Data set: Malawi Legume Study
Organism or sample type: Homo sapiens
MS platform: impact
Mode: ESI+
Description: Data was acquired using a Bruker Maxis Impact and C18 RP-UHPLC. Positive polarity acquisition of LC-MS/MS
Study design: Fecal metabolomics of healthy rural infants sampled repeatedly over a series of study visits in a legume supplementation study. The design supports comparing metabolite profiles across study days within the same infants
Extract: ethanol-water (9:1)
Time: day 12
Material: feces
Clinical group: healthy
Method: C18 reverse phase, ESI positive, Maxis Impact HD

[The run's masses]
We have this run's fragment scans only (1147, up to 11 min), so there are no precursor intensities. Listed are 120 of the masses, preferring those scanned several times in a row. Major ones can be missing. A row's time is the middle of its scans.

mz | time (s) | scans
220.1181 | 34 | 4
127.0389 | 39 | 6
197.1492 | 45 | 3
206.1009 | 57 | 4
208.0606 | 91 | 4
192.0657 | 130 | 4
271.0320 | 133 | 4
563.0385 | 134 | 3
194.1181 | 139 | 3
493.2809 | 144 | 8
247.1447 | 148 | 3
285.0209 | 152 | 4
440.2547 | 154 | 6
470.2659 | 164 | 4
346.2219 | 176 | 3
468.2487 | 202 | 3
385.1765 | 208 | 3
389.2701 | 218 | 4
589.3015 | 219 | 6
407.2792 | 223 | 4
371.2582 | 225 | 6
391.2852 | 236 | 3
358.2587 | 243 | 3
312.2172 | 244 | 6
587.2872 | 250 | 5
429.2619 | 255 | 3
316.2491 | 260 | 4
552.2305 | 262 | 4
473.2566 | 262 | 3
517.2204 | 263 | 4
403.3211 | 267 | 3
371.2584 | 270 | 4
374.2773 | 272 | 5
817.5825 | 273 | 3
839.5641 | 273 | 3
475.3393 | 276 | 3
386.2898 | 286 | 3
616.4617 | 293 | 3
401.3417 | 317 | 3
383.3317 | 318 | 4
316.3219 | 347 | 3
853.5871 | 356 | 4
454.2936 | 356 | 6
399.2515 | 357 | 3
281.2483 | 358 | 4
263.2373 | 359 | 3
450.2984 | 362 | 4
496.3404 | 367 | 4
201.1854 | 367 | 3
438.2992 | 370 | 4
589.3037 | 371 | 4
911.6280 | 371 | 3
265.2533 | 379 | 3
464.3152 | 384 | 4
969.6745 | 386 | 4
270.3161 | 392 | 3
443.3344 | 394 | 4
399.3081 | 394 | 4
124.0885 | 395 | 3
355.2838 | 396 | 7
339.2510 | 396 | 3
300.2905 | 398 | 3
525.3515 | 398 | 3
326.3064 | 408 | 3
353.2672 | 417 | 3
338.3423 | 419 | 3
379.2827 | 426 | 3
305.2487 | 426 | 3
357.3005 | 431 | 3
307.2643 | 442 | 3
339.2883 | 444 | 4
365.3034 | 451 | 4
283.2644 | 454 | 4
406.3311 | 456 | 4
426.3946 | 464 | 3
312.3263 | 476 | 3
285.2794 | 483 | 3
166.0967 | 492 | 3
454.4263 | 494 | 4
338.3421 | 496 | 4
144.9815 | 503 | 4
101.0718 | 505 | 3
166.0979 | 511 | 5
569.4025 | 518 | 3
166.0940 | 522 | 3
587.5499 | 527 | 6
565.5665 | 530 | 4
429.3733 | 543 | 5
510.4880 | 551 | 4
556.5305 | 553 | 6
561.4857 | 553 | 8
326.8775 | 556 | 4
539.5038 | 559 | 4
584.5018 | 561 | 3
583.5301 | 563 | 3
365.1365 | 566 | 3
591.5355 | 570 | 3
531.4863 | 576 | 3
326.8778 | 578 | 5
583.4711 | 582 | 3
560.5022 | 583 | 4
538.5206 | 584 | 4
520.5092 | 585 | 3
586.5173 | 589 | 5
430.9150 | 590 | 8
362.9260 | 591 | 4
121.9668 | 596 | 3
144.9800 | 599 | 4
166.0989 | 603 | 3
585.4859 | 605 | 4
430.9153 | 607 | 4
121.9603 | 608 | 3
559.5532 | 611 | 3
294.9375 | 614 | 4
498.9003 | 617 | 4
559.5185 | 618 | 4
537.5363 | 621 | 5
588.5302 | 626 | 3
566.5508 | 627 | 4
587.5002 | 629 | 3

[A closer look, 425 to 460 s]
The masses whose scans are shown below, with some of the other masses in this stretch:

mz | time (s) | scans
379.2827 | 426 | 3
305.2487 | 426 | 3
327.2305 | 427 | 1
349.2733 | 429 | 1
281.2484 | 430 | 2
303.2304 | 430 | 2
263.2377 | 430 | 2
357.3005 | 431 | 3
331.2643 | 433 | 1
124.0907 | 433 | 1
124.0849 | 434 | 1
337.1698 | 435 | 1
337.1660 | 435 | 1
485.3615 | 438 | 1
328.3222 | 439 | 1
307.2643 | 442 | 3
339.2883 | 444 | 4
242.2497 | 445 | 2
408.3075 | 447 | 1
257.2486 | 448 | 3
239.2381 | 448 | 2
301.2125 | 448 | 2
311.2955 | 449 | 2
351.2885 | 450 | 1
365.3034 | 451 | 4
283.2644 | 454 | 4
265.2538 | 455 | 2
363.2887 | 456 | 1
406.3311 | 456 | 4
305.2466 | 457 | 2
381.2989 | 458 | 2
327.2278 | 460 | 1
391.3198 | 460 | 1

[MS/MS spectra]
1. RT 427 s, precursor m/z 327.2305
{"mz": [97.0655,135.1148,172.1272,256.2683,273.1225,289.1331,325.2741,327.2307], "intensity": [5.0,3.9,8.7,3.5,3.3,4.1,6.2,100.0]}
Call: Tentative composition C22H31O2+. A better scan would help confirm this.

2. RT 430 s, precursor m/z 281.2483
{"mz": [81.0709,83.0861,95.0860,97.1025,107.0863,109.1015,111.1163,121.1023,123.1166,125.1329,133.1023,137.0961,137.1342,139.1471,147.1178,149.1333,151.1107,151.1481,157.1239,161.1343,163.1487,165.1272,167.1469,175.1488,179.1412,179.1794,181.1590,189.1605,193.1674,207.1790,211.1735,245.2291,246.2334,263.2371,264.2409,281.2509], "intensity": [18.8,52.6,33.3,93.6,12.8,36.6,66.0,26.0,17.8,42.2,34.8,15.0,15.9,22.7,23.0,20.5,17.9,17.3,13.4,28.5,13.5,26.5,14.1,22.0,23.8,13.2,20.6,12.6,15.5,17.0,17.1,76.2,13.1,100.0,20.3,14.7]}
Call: Ion C18H33O2+, likely [M+H]+ of C18H32O2; structure open. Likely class: Fatty Acyls.
Annotated peaks: m/z 81.0709 C6H9+; m/z 83.0861 C6H11+; m/z 95.0860 C7H11+; m/z 107.0863 C8H11+; m/z 109.1015 C8H13+; m/z 111.1163 C8H15+; m/z 121.1023 C9H13+; m/z 123.1166 C9H15+; m/z 125.1329 C9H17+; m/z 133.1023 C10H13+; m/z 137.0961 C9H13O+; m/z 147.1178 C11H15+; m/z 149.1333 C11H17+; m/z 151.1481 C11H19+; m/z 163.1487 C12H19+; m/z 165.1272 C11H17O+; m/z 179.1794 C13H23+; m/z 181.1590 C12H21O+; m/z 263.2371 C18H31O+; m/z 281.2509 C18H33O2+ precursor

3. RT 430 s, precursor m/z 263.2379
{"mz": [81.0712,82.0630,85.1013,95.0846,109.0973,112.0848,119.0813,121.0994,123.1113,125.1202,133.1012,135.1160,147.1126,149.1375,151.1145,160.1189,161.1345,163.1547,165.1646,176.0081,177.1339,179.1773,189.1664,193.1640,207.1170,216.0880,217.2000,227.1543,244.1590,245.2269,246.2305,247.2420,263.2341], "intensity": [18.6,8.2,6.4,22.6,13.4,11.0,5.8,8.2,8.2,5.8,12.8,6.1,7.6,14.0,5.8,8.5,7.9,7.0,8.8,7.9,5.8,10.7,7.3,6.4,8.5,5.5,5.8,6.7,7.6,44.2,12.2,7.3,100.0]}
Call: Elutes with scan 2, and together they fit one molecule, C18H32O2, as [M+H]+ there and [M+H-H2O]+ here. From this scan alone: Precursor loses H2O to 245.2269. Small ions: 165.1646 C12H21+, 133.1012 C10H13+, 85.1013 C6H13+. No formula scored well. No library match.

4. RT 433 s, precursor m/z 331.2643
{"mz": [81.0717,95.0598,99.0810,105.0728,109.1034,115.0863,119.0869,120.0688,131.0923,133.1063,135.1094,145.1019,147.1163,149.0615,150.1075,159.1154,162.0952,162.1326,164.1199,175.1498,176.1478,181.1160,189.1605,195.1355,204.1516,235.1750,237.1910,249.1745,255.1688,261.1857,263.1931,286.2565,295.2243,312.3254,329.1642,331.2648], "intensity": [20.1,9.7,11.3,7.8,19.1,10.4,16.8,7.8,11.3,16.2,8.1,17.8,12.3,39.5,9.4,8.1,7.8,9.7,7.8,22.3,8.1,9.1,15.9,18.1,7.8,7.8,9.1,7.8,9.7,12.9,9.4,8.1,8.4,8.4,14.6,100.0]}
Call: The ion is C22H35O2+. A better scan would help confirm this.

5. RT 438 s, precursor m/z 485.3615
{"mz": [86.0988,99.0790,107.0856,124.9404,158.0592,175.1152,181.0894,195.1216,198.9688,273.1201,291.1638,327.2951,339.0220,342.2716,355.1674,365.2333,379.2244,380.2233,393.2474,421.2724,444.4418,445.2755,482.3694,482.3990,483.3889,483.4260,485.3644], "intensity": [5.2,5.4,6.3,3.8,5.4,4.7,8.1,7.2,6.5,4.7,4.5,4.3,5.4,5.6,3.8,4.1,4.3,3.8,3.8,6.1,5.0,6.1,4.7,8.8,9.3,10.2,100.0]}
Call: Tentative composition C31H49O4+. A better scan would help confirm this.

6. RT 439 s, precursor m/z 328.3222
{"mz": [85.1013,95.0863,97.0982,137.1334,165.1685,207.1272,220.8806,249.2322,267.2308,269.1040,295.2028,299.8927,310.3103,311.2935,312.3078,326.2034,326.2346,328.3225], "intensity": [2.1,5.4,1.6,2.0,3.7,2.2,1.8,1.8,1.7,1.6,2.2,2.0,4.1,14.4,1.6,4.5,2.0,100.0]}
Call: The ion is C20H42NO2+.

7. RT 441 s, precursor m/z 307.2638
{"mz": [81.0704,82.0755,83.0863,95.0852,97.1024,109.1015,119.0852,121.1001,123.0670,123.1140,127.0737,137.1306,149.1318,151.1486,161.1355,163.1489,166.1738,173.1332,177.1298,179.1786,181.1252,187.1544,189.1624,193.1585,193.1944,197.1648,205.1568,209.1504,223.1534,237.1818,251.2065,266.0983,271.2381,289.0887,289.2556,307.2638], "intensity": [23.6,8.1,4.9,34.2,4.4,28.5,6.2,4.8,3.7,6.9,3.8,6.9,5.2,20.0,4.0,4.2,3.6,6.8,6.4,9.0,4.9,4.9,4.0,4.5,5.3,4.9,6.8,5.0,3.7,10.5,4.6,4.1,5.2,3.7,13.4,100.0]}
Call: The ion is C20H35O2+.

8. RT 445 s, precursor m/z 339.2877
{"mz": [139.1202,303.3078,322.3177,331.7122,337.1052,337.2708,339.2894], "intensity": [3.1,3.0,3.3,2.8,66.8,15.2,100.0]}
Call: Tentative composition C19H40NaO3+. Another ion of the same compound would help confirm this.

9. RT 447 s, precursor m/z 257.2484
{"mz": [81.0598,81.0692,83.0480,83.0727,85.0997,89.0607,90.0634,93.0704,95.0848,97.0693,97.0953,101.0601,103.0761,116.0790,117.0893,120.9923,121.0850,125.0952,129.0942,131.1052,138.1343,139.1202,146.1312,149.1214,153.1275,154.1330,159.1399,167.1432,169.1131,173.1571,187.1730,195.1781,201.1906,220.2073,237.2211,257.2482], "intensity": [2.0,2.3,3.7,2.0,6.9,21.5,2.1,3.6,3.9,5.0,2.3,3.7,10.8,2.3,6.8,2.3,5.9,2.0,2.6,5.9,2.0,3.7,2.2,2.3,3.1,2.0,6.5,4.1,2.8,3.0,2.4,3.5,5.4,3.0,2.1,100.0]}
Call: Tentative composition C16H33O2+.

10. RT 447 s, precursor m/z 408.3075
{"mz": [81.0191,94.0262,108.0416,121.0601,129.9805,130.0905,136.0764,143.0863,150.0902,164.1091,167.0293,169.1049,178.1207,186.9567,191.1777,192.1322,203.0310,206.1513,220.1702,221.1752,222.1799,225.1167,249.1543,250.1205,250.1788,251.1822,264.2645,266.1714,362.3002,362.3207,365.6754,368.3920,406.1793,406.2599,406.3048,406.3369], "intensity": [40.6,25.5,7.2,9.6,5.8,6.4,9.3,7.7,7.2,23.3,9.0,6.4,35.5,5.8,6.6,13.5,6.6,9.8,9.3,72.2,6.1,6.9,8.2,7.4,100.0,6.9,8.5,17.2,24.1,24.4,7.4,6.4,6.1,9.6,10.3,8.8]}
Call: Small ions: 143.0863 C11H11+, 136.0764 C8H10NO+. No formula scored well. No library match.

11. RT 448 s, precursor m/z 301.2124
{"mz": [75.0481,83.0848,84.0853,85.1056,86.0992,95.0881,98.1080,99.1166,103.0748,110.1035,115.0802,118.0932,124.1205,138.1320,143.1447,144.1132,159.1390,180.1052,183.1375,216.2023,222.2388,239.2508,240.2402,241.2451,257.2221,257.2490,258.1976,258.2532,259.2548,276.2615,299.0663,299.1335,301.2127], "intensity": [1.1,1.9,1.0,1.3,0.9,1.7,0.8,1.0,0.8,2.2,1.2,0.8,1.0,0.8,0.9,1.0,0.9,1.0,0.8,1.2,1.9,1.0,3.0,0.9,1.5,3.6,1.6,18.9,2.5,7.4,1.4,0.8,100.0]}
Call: Small ions: 99.1166 C7H15+. No formula scored well. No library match.

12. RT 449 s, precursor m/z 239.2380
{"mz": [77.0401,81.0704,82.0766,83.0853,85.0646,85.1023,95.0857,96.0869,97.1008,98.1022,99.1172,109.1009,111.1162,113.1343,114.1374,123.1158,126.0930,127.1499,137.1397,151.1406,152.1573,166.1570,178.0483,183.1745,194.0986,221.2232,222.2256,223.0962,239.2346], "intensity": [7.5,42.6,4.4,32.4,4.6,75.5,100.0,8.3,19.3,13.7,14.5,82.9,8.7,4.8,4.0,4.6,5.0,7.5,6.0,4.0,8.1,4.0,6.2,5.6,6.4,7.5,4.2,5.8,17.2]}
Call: Tentatively Palmitic acid, CCCCCCCCCCCCCCCC(=O)O or a related isomer (C16H32O2, [M+H-H2O]+).
Annotated peaks: m/z 81.0704 C6H9+; m/z 83.0853 C6H11+; m/z 85.0646 C5H9O+; m/z 85.1023 C6H13+; m/z 95.0857 C7H11+; m/z 97.1008 C7H13+; m/z 99.1172 C7H15+; m/z 109.1009 C8H13+; m/z 111.1162 C8H15+; m/z 183.1745 C12H23O+; m/z 239.2346 C16H31O+ precursor

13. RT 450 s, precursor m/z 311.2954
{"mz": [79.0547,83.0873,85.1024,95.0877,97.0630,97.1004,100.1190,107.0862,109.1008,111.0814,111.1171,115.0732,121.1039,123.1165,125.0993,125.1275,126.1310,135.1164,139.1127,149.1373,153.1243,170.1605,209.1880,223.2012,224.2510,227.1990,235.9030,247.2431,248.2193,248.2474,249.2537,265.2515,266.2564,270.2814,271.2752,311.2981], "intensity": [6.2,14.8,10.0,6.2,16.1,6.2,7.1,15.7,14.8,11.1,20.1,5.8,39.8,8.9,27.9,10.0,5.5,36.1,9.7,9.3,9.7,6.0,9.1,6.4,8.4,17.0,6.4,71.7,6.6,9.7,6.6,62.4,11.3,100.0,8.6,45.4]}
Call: The ion is C20H39O2+. A better scan would help confirm this.

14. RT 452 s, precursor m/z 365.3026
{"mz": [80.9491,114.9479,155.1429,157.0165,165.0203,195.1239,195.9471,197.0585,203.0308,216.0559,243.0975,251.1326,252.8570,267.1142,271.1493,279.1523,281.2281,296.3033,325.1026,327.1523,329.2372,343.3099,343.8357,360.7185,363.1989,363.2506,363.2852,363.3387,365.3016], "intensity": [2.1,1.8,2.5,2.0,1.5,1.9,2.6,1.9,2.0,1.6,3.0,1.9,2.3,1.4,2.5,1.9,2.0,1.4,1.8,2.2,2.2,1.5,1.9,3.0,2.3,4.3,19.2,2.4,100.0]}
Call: Tentative composition C21H42NaO3+. A better scan would help confirm this.

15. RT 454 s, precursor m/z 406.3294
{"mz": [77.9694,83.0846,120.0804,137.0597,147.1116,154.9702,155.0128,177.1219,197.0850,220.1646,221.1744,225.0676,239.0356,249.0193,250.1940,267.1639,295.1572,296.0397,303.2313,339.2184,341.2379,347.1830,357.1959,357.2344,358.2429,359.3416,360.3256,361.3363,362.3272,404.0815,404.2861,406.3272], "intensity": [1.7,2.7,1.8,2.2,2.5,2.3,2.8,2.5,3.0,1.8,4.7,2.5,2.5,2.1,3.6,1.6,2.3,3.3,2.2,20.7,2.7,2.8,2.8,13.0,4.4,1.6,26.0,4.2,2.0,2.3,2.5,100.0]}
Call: Precursor loses CH2O2 to 360.3256. Small ions: 120.0804 C8H10N+. No formula scored well. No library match.

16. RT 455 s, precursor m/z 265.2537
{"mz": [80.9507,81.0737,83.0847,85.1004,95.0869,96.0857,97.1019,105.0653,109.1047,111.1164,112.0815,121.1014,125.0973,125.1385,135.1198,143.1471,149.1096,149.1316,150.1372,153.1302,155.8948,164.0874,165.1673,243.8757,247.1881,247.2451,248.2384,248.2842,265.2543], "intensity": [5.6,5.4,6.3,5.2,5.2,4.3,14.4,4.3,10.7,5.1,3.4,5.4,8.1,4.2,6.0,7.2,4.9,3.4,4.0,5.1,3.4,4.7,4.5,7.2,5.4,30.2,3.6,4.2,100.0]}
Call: Tentative composition C18H33O+.

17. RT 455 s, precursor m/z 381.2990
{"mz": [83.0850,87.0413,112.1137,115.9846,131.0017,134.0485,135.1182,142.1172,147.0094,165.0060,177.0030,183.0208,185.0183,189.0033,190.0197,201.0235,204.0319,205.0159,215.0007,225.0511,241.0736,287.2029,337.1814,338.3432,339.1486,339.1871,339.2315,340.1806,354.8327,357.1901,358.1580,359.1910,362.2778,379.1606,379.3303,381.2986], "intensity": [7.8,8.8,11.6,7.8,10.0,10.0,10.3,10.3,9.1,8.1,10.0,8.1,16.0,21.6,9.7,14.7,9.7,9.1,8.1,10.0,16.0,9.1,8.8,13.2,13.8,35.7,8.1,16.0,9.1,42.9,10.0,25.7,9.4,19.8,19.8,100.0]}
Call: Tentative composition C23H41O4+. A better scan would help confirm this. Much of the strong signal is not assigned to this ion.

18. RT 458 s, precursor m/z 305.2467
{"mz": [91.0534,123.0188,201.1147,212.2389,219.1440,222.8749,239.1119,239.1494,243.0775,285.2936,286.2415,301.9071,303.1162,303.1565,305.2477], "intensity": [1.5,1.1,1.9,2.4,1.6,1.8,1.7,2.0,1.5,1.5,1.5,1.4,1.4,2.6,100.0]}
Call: Tentative composition C20H33O2+. A better scan would help confirm this.

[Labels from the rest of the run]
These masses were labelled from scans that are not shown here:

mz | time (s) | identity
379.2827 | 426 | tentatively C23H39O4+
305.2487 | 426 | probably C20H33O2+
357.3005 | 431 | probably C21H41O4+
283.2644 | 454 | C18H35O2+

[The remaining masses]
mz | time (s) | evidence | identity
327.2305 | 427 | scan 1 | tentatively C22H31O2+
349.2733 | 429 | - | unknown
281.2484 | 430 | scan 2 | probably C18H32O2 [M+H]+
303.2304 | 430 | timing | probably [M+Na]+ of the molecule that gives 281.2484 (C18H32O2)
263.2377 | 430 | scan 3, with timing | probably [M+H-H2O]+ of the molecule that gives 281.2484 (C18H32O2)
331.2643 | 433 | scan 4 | probably C22H35O2+
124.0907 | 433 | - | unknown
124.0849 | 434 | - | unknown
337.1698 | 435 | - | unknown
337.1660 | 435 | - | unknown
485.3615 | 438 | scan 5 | tentatively C31H49O4+
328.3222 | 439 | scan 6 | probably C20H42NO2+
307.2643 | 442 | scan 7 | probably C20H35O2+
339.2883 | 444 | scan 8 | tentatively C19H40NaO3+
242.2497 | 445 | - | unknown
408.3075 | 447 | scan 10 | unknown
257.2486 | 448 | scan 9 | tentatively C16H33O2+
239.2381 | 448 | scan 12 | tentatively Palmitic acid or an isomer, C16H32O2 [M+H-H2O]+
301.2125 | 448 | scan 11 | unknown
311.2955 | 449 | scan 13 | probably C20H39O2+
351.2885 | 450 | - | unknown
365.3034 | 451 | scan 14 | tentatively C21H42NaO3+
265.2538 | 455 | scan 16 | tentatively C18H33O+
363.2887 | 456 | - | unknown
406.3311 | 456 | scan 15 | unknown
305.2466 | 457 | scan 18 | tentatively C20H33O2+
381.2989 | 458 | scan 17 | tentatively C23H41O4+ (the spectrum may be mixed)
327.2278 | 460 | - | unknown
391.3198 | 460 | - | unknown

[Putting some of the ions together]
- At 430 s, 3 masses probably come from one molecule, C18H32O2: 281.2484 [M+H]+, 303.2304 [M+Na]+ and 263.2377 [M+H-H2O]+.